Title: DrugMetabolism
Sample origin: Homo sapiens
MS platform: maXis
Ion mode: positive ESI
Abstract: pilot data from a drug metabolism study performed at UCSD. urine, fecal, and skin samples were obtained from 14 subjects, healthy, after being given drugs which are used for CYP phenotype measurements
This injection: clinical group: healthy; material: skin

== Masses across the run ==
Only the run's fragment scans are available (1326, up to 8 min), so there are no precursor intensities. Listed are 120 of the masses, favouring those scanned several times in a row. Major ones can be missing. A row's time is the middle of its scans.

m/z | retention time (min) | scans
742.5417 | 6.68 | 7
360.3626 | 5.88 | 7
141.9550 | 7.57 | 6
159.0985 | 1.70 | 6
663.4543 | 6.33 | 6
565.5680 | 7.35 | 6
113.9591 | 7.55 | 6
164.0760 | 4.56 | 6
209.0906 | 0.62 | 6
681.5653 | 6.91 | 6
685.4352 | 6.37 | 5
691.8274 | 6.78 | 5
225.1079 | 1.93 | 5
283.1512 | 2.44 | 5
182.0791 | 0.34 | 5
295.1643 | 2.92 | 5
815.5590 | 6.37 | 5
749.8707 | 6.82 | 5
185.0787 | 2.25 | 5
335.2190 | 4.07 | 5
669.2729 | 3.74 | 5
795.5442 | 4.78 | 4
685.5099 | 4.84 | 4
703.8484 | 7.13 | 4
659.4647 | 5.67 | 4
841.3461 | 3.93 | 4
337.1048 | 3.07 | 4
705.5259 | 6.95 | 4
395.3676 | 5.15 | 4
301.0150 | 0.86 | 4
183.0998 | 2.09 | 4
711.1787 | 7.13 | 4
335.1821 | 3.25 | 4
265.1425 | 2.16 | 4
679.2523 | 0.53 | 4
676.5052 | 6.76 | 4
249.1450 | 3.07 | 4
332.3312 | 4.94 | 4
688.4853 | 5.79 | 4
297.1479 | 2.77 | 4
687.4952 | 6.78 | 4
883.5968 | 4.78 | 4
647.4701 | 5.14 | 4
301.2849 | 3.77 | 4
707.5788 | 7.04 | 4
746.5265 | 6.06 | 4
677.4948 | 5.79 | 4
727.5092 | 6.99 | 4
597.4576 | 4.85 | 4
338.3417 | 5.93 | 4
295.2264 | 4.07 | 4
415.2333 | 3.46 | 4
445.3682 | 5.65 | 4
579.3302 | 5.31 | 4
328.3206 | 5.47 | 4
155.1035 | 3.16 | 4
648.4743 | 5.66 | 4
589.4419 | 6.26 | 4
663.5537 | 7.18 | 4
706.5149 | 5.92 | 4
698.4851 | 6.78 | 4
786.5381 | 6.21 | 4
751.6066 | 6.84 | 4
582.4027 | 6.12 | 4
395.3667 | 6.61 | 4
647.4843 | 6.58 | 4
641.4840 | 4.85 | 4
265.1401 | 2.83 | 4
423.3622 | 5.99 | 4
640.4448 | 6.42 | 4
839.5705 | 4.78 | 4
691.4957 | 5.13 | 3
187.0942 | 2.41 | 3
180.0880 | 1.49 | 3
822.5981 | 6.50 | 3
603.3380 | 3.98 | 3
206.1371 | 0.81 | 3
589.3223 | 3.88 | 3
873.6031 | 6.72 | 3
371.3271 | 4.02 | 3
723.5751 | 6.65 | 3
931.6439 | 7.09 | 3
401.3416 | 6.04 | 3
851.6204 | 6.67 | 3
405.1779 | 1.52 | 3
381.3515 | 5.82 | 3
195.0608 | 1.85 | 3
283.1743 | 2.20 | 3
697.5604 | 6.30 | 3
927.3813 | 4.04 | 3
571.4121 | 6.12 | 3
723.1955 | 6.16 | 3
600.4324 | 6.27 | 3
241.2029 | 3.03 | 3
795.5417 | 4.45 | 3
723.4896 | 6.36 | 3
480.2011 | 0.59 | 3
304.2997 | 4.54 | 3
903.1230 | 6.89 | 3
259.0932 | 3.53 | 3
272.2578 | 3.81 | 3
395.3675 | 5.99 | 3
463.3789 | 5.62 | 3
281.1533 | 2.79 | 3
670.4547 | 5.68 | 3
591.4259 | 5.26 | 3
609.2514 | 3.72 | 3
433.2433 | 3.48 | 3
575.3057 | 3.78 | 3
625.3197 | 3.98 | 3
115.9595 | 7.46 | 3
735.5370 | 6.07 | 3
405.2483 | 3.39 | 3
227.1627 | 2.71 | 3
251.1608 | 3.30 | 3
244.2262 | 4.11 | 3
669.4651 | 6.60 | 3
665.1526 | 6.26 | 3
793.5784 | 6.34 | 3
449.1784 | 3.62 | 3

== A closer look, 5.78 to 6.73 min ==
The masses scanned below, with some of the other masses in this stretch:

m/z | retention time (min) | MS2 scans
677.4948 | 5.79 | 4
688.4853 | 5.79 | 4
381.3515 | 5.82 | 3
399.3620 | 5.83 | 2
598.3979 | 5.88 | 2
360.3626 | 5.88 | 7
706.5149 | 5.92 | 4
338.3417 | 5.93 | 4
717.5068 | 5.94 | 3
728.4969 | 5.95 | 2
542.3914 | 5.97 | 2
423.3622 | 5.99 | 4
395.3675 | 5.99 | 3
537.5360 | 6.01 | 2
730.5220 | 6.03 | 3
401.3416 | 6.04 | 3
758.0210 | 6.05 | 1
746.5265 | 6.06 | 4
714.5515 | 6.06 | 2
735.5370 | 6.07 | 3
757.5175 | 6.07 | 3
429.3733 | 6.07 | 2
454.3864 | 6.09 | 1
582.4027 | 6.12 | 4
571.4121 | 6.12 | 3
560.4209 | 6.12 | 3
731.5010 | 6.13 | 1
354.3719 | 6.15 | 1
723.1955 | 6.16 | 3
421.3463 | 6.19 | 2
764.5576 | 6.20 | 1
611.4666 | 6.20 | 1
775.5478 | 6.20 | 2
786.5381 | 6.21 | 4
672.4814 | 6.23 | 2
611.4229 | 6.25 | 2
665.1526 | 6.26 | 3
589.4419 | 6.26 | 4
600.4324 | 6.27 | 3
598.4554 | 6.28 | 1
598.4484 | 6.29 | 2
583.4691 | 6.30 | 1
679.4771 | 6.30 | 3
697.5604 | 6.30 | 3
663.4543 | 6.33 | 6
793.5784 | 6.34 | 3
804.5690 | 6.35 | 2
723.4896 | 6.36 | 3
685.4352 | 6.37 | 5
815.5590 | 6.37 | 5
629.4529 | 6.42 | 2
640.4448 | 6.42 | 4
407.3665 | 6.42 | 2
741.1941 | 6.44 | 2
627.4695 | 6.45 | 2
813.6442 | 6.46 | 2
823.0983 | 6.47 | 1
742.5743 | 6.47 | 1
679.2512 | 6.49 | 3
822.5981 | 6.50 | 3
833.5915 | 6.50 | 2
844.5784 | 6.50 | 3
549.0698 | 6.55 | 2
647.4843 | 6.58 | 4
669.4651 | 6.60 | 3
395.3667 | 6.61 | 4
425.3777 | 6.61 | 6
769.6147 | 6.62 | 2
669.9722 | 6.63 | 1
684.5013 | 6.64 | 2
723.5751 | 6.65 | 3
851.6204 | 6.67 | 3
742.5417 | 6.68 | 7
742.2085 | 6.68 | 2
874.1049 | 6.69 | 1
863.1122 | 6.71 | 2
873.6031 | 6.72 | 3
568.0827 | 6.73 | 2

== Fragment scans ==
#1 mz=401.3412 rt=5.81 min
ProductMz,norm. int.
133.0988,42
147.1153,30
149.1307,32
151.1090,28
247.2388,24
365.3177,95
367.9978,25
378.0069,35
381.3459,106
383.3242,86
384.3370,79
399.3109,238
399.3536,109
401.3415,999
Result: Best ion formula, uncertain: C27H45O2+.

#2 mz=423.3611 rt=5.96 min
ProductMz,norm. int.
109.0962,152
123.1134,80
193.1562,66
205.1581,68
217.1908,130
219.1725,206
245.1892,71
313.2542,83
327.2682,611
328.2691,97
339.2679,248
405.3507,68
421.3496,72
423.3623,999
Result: Ion C30H47O+, likely [M+H]+ of C30H46O; structure open. Confidence 0.83.
Annotated peaks: 193.1562: C13H21O+; 205.1581: C14H21O+; 219.1725: C15H23O+; 245.1892: C17H25O+ (loss of C13H22); 313.2542: C22H33O+ (loss of C8H14); 327.2682: C23H35O+ (loss of C7H12); 339.2679: C24H35O+ (loss of C6H12); 405.3507: C30H45+ (loss of H2O); 423.3623: C30H47O+ (precursor)

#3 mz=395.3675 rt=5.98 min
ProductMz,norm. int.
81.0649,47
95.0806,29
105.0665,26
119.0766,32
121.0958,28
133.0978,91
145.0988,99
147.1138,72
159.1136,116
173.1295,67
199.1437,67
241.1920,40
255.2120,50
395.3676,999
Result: Ion formula C29H47+; adduct and structure open. This scan alone may not settle the call.

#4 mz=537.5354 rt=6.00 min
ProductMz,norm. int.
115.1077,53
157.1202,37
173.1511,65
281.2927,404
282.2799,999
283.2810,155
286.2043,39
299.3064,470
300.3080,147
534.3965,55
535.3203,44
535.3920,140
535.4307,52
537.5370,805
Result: Tentatively N-[2-(hexadecanoylamino)ethyl]hexadecanamide, CCCCCCCCCCCCCCCC(=O)NCCNC(=O)CCCCCCCCCCCCCCC or a related isomer (C34H68N2O2, [M+H]+). Confidence 0.64.
Annotated peaks: 173.1511: C10H21O2+; 281.2927: C18H37N2+; 282.2799: C18H36NO+; 299.3064: C18H39N2O+; 537.5370: C34H69N2O2+ (precursor)

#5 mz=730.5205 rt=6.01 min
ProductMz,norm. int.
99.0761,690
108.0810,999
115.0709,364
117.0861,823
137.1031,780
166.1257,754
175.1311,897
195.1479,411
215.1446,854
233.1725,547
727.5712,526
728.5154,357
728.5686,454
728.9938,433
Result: Best ion formula, uncertain: C41H74NNaO6P+. Another ion of the same compound would help confirm this.

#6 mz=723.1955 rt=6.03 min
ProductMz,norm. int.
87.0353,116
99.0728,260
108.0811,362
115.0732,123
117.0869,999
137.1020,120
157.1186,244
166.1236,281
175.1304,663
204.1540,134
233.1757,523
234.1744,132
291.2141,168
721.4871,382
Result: Low-mass fragments fit 166.1236 C10H16NO+, 108.0811 C7H10N+.

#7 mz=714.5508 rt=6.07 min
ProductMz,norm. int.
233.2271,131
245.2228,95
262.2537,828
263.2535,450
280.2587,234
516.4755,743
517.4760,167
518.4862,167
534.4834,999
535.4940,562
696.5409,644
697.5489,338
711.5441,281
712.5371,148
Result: A weak lead: HexCer 34:2;O3, C40H75NO9, [M+H]+. Confidence 0.58.
Annotated peaks: 233.2271: C17H29+; 245.2228: C18H29+; 262.2537: C18H32N+; 516.4755: C34H62NO2+ (loss of C6H14O7); 518.4862: C34H64NO2+ (loss of C6H12O7); 534.4834: C34H64NO3+ (loss of C6H12O6); 696.5409: C40H74NO8+ (loss of H2O)

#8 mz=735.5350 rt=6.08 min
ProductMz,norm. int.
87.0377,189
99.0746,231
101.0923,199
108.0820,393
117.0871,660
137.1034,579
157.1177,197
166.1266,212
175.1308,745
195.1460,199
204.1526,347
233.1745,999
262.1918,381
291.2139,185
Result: Low-mass fragments fit 108.0820 C7H10N+.

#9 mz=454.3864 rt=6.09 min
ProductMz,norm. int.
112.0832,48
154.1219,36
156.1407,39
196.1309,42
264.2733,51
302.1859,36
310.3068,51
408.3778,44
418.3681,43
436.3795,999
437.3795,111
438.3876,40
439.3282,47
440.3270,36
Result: Best ion formula, uncertain: C27H52NO4+. This scan alone may not settle the call. Confidence 0.79.
Annotated peaks: 196.1309: C11H18NO2+; 310.3068: C20H40NO+ (loss of C7H12O3); 408.3778: C26H50NO2+ (loss of CH2O2); 418.3681: C27H48NO2+ (loss of 2 H2O); 436.3795: C27H50NO3+ (loss of H2O)

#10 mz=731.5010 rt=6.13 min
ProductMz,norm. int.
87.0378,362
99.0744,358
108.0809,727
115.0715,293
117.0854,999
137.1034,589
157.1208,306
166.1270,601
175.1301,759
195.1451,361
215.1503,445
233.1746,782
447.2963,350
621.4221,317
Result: Best ion formula, uncertain: C41H73NaO7P+. Another ion of the same compound would help confirm this. Much of the strong signal is not assigned to this ion.

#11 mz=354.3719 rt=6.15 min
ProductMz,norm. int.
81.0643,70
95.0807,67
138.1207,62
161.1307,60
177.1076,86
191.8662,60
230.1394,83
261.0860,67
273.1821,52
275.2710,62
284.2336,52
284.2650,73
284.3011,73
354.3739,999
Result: Best ion formula, uncertain: C23H48NO+. This scan alone may not settle the call.

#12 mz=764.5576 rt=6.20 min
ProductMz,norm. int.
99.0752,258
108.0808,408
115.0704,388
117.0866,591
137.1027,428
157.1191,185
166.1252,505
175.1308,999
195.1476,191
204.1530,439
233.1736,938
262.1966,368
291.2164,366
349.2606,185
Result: Best ion formula, uncertain: C42H79NNaO9+. Another ion of the same compound would help confirm this. Much of the strong signal is not assigned to this ion.

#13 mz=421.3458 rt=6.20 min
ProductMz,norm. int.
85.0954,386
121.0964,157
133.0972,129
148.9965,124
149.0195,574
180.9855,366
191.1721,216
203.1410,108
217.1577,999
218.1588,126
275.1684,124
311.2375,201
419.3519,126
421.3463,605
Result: Best ion formula, uncertain: C30H45O+. This scan alone may not settle the call. Much of the strong signal is not assigned to this ion.

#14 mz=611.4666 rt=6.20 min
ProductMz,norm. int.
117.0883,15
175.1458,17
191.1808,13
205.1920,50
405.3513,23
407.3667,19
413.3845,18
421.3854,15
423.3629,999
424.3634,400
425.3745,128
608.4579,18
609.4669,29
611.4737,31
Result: Ion C39H63O5+, likely [M+H]+ of C39H62O5; structure open. Confidence 0.88.
Annotated peaks: 205.1920: C15H25+; 423.3629: C30H47O+ (loss of C9H16O4); 425.3745: C30H49O+ (loss of C9H14O4)

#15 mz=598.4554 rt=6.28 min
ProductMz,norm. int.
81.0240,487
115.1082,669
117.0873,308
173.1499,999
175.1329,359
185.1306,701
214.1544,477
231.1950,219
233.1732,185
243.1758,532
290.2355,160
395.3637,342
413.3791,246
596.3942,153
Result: Best ion formula, uncertain: C30H64NO10+. This scan alone may not settle the call. Much of the strong signal is not assigned to this ion.

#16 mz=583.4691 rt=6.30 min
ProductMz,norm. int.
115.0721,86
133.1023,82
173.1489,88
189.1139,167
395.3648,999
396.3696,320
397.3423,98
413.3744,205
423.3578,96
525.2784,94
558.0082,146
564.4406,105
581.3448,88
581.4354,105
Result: Best ion formula, uncertain: C38H63O4+. This scan alone may not settle the call. Confidence 0.85.
Annotated peaks: 133.1023: C10H13+; 395.3648: C29H47+ (loss of C9H16O4); 397.3423: C28H45O+ (loss of C10H18O3); 413.3744: C29H49O+ (loss of C9H14O3); 423.3578: C30H47O+ (loss of C8H16O3)

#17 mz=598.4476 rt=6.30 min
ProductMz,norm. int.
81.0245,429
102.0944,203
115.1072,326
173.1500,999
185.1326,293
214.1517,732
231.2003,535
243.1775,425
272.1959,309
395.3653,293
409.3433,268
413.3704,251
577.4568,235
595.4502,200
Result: Best ion formula, uncertain: C30H64NO10+. This scan alone may not settle the call. Much of the strong signal is not assigned to this ion.

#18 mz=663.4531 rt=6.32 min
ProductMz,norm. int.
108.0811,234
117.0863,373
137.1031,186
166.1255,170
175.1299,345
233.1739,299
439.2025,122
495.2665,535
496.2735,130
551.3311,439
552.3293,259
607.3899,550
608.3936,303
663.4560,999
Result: Tentatively Tris(2,4-di-tert-butylphenyl)phosphate, CC(C)(C)c1ccc(OP(=O)(Oc2ccc(C(C)(C)C)cc2C(C)(C)C)Oc2ccc(C(C)(C)C)cc2C(C)(C)C)c(C(C)(C)C)c1 (C42H63O4P, [M+H]+). Confidence 0.52. Class: Organic phosphoric acids and derivatives.
Annotated peaks: 439.2025: C26H32O4P+; 495.2665: C30H40O4P+ (loss of C12H24); 551.3311: C34H48O4P+ (loss of C8H16); 607.3899: C38H56O4P+ (loss of C4H8); 663.4560: C42H64O4P+ (precursor)
Candidates for C42H63O4P [M+H]+, with the chance of each: Tris(2,4-di-tert-butylphenyl)phosphate, CC(C)(C)c1ccc(OP(=O)(Oc2ccc(C(C)(C)C)cc2C(C)(C)C)Oc2ccc(C(C)(C)C)cc2C(C)(C)C)c(C(C)(C)C)c1, p=0.52; tris(2,6-ditert-butylphenyl) phosphate, CC(C)(C)c1cccc(C(C)(C)C)c1OP(=O)(Oc1c(C(C)(C)C)cccc1C(C)(C)C)Oc1c(C(C)(C)C)cccc1C(C)(C)C, p=0.06; something else, p=0.42

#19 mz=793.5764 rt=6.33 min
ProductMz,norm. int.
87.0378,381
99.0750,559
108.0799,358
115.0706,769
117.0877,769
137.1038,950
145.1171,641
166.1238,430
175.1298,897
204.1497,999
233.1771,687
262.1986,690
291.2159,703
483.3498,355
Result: Best ion formula, uncertain: C44H83NaO8P+. Another ion of the same compound would help confirm this. Much of the strong signal is not assigned to this ion.

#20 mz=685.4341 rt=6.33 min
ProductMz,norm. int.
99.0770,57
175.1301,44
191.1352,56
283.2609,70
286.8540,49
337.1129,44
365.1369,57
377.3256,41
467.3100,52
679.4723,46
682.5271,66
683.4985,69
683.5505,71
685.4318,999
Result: Elutes with scan 18, and together they fit one molecule, C42H63O4P, as [M+H]+ there and [M+Na]+ here. That would make the ion C42H63NaO4P+.

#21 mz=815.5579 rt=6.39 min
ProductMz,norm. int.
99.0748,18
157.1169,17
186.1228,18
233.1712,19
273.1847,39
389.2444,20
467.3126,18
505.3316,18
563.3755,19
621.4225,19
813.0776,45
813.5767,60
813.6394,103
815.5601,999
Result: Best ion formula, uncertain: C46H81NaO8P+. Another ion of the same compound would help confirm this.

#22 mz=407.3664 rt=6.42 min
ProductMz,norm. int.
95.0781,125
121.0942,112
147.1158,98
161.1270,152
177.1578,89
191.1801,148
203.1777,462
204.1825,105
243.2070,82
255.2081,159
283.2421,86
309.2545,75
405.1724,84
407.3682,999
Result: Ion formula C30H47+; adduct and structure open. This scan alone may not settle the call.

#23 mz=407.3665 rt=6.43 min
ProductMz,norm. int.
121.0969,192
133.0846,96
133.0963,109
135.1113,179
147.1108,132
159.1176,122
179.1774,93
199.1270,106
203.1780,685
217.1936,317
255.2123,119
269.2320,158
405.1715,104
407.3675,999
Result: Ion formula C30H47+; adduct and structure open. This scan alone may not settle the call.

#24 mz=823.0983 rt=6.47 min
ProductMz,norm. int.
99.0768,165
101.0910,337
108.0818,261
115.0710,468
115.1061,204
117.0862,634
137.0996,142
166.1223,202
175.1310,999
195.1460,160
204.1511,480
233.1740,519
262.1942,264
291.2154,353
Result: Low-mass fragments fit 108.0818 C7H10N+.

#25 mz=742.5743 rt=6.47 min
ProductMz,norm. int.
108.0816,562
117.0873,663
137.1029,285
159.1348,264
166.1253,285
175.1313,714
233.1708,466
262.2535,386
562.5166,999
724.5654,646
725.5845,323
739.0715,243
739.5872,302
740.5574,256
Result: A weak lead: HexCer 36:2;O3, C42H79NO9, [M+H]+. This scan alone may not settle the call. Confidence 0.61.
Annotated peaks: 108.0816: C7H10N+; 175.1313: C9H19O3+; 262.2535: C18H32N+; 562.5166: C36H68NO3+ (loss of C6H12O6); 724.5654: C42H78NO8+ (loss of H2O)

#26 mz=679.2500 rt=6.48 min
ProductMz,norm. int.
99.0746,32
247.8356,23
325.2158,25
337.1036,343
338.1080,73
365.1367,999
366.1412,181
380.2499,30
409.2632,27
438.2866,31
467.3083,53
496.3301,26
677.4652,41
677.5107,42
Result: Unassigned.

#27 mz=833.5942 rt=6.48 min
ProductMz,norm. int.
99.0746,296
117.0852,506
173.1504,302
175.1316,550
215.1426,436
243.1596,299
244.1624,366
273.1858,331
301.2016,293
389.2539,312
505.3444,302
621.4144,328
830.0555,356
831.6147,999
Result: Best ion formula, uncertain: C48H83NO8P+. What was isolated is the M+1 isotope of that ion.

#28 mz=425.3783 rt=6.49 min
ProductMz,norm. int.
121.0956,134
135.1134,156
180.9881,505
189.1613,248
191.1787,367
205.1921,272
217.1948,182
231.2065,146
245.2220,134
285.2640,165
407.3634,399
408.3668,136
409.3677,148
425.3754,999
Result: Ion formula C30H49O+; adduct and structure open.

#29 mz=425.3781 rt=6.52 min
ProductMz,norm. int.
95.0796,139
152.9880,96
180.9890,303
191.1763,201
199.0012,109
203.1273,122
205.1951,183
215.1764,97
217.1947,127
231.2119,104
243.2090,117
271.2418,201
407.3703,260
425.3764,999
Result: Ion formula C30H49O+; adduct and structure open.

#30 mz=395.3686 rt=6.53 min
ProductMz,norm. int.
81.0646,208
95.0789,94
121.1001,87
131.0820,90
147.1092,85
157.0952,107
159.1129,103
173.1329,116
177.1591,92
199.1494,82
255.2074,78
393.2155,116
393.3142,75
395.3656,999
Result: Ion formula C29H47+; adduct and structure open. This scan alone may not settle the call.

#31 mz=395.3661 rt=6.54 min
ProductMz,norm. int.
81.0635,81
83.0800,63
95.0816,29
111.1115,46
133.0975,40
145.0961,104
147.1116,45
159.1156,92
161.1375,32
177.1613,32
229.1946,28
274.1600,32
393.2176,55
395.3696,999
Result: Ion formula C29H47+; adduct and structure open. This scan alone may not settle the call.

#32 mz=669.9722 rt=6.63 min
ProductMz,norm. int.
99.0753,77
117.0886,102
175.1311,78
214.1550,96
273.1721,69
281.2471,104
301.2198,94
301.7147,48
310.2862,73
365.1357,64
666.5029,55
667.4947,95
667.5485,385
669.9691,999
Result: No annotation.

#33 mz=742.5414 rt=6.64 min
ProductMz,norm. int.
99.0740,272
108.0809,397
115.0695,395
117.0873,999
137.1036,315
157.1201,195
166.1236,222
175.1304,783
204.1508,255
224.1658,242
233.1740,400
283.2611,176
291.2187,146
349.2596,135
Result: Low-mass fragments fit 166.1236 C10H16NO+, 108.0809 C7H10N+.

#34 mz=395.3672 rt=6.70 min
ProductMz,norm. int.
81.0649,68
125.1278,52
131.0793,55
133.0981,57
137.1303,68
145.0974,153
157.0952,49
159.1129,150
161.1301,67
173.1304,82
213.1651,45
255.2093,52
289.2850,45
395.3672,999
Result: Best ion formula, uncertain: C29H47+.

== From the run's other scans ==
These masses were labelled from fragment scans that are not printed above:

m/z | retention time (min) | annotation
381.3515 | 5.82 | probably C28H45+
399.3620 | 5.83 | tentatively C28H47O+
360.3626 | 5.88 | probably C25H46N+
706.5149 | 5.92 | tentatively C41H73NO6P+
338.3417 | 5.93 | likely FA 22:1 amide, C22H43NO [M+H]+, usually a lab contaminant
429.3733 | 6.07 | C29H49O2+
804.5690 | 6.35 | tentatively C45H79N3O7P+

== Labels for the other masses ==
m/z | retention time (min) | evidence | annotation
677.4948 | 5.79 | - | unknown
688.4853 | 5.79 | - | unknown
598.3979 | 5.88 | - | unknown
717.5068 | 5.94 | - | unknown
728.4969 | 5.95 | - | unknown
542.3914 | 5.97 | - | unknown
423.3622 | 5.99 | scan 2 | probably C30H46O [M+H]+
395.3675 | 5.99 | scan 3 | probably C29H47+
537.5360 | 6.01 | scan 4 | tentatively N-[2-(hexadecanoylamino)ethyl]hexadecanamide or an isomer, C34H68N2O2 [M+H]+, usually a lab contaminant
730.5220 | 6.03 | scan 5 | tentatively C41H74NNaO6P+
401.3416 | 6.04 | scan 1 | tentatively C27H45O2+
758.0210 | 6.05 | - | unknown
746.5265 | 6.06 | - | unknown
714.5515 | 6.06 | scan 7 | tentatively HexCer 34:2;O3, C40H75NO9 [M+H]+
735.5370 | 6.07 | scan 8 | unknown
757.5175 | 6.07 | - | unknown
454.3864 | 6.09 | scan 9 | tentatively C27H52NO4+
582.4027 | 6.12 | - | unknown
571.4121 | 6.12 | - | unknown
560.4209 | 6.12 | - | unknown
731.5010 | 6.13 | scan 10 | tentatively C41H73NaO7P+ (the spectrum may be mixed)
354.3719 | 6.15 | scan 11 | tentatively C23H48NO+
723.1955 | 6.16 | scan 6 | unknown
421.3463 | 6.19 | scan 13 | tentatively C30H45O+ (the spectrum may be mixed)
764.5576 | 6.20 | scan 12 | tentatively C42H79NNaO9+ (the spectrum may be mixed)
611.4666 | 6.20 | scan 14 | probably C39H62O5 [M+H]+
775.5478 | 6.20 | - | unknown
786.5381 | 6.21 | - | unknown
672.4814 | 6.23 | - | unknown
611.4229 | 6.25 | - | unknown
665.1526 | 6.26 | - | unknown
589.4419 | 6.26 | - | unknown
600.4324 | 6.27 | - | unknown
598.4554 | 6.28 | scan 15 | tentatively C30H64NO10+ (the spectrum may be mixed)
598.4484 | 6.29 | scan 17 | tentatively C30H64NO10+ (the spectrum may be mixed)
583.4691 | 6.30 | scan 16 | tentatively C38H63O4+
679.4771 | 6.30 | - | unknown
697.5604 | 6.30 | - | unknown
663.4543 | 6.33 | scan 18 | tentatively Tris(2,4-di-tert-butylphenyl)phosphate, C42H63O4P [M+H]+, usually a lab contaminant
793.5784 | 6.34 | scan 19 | tentatively C44H83NaO8P+ (the spectrum may be mixed)
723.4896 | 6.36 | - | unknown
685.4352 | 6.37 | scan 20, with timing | probably [M+Na]+ of the molecule that gives 663.4543 (tentatively Tris(2,4-di-tert-butylphenyl)phosphate), usually a lab contaminant
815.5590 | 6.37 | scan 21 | tentatively C46H81NaO8P+
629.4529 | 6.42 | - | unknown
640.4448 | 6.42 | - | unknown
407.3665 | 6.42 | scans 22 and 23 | probably C30H47+
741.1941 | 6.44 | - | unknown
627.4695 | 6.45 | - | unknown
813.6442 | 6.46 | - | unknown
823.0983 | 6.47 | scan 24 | unknown
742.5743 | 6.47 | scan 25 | tentatively HexCer 36:2;O3, C42H79NO9 [M+H]+
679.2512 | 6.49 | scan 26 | unknown
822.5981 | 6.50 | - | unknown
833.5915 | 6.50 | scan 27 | perhaps an isotope peak of C48H83NO8P+
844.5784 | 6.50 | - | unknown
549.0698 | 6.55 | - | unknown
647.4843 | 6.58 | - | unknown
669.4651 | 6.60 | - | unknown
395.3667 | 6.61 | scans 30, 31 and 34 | probably C29H47+
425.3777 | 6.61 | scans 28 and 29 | probably C30H49O+
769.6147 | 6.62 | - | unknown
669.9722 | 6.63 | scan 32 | unknown
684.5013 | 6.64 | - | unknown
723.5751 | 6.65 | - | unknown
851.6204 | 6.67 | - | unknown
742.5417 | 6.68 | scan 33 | unknown
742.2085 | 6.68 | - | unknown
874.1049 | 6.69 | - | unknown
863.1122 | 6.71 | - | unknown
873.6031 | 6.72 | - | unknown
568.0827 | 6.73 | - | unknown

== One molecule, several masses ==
- At 6.33 min, 2 masses probably come from one molecule, tentatively Tris(2,4-di-tert-butylphenyl)phosphate (C42H63O4P), usually a lab contaminant: 663.4543 [M+H]+ and 685.4352 [M+Na]+.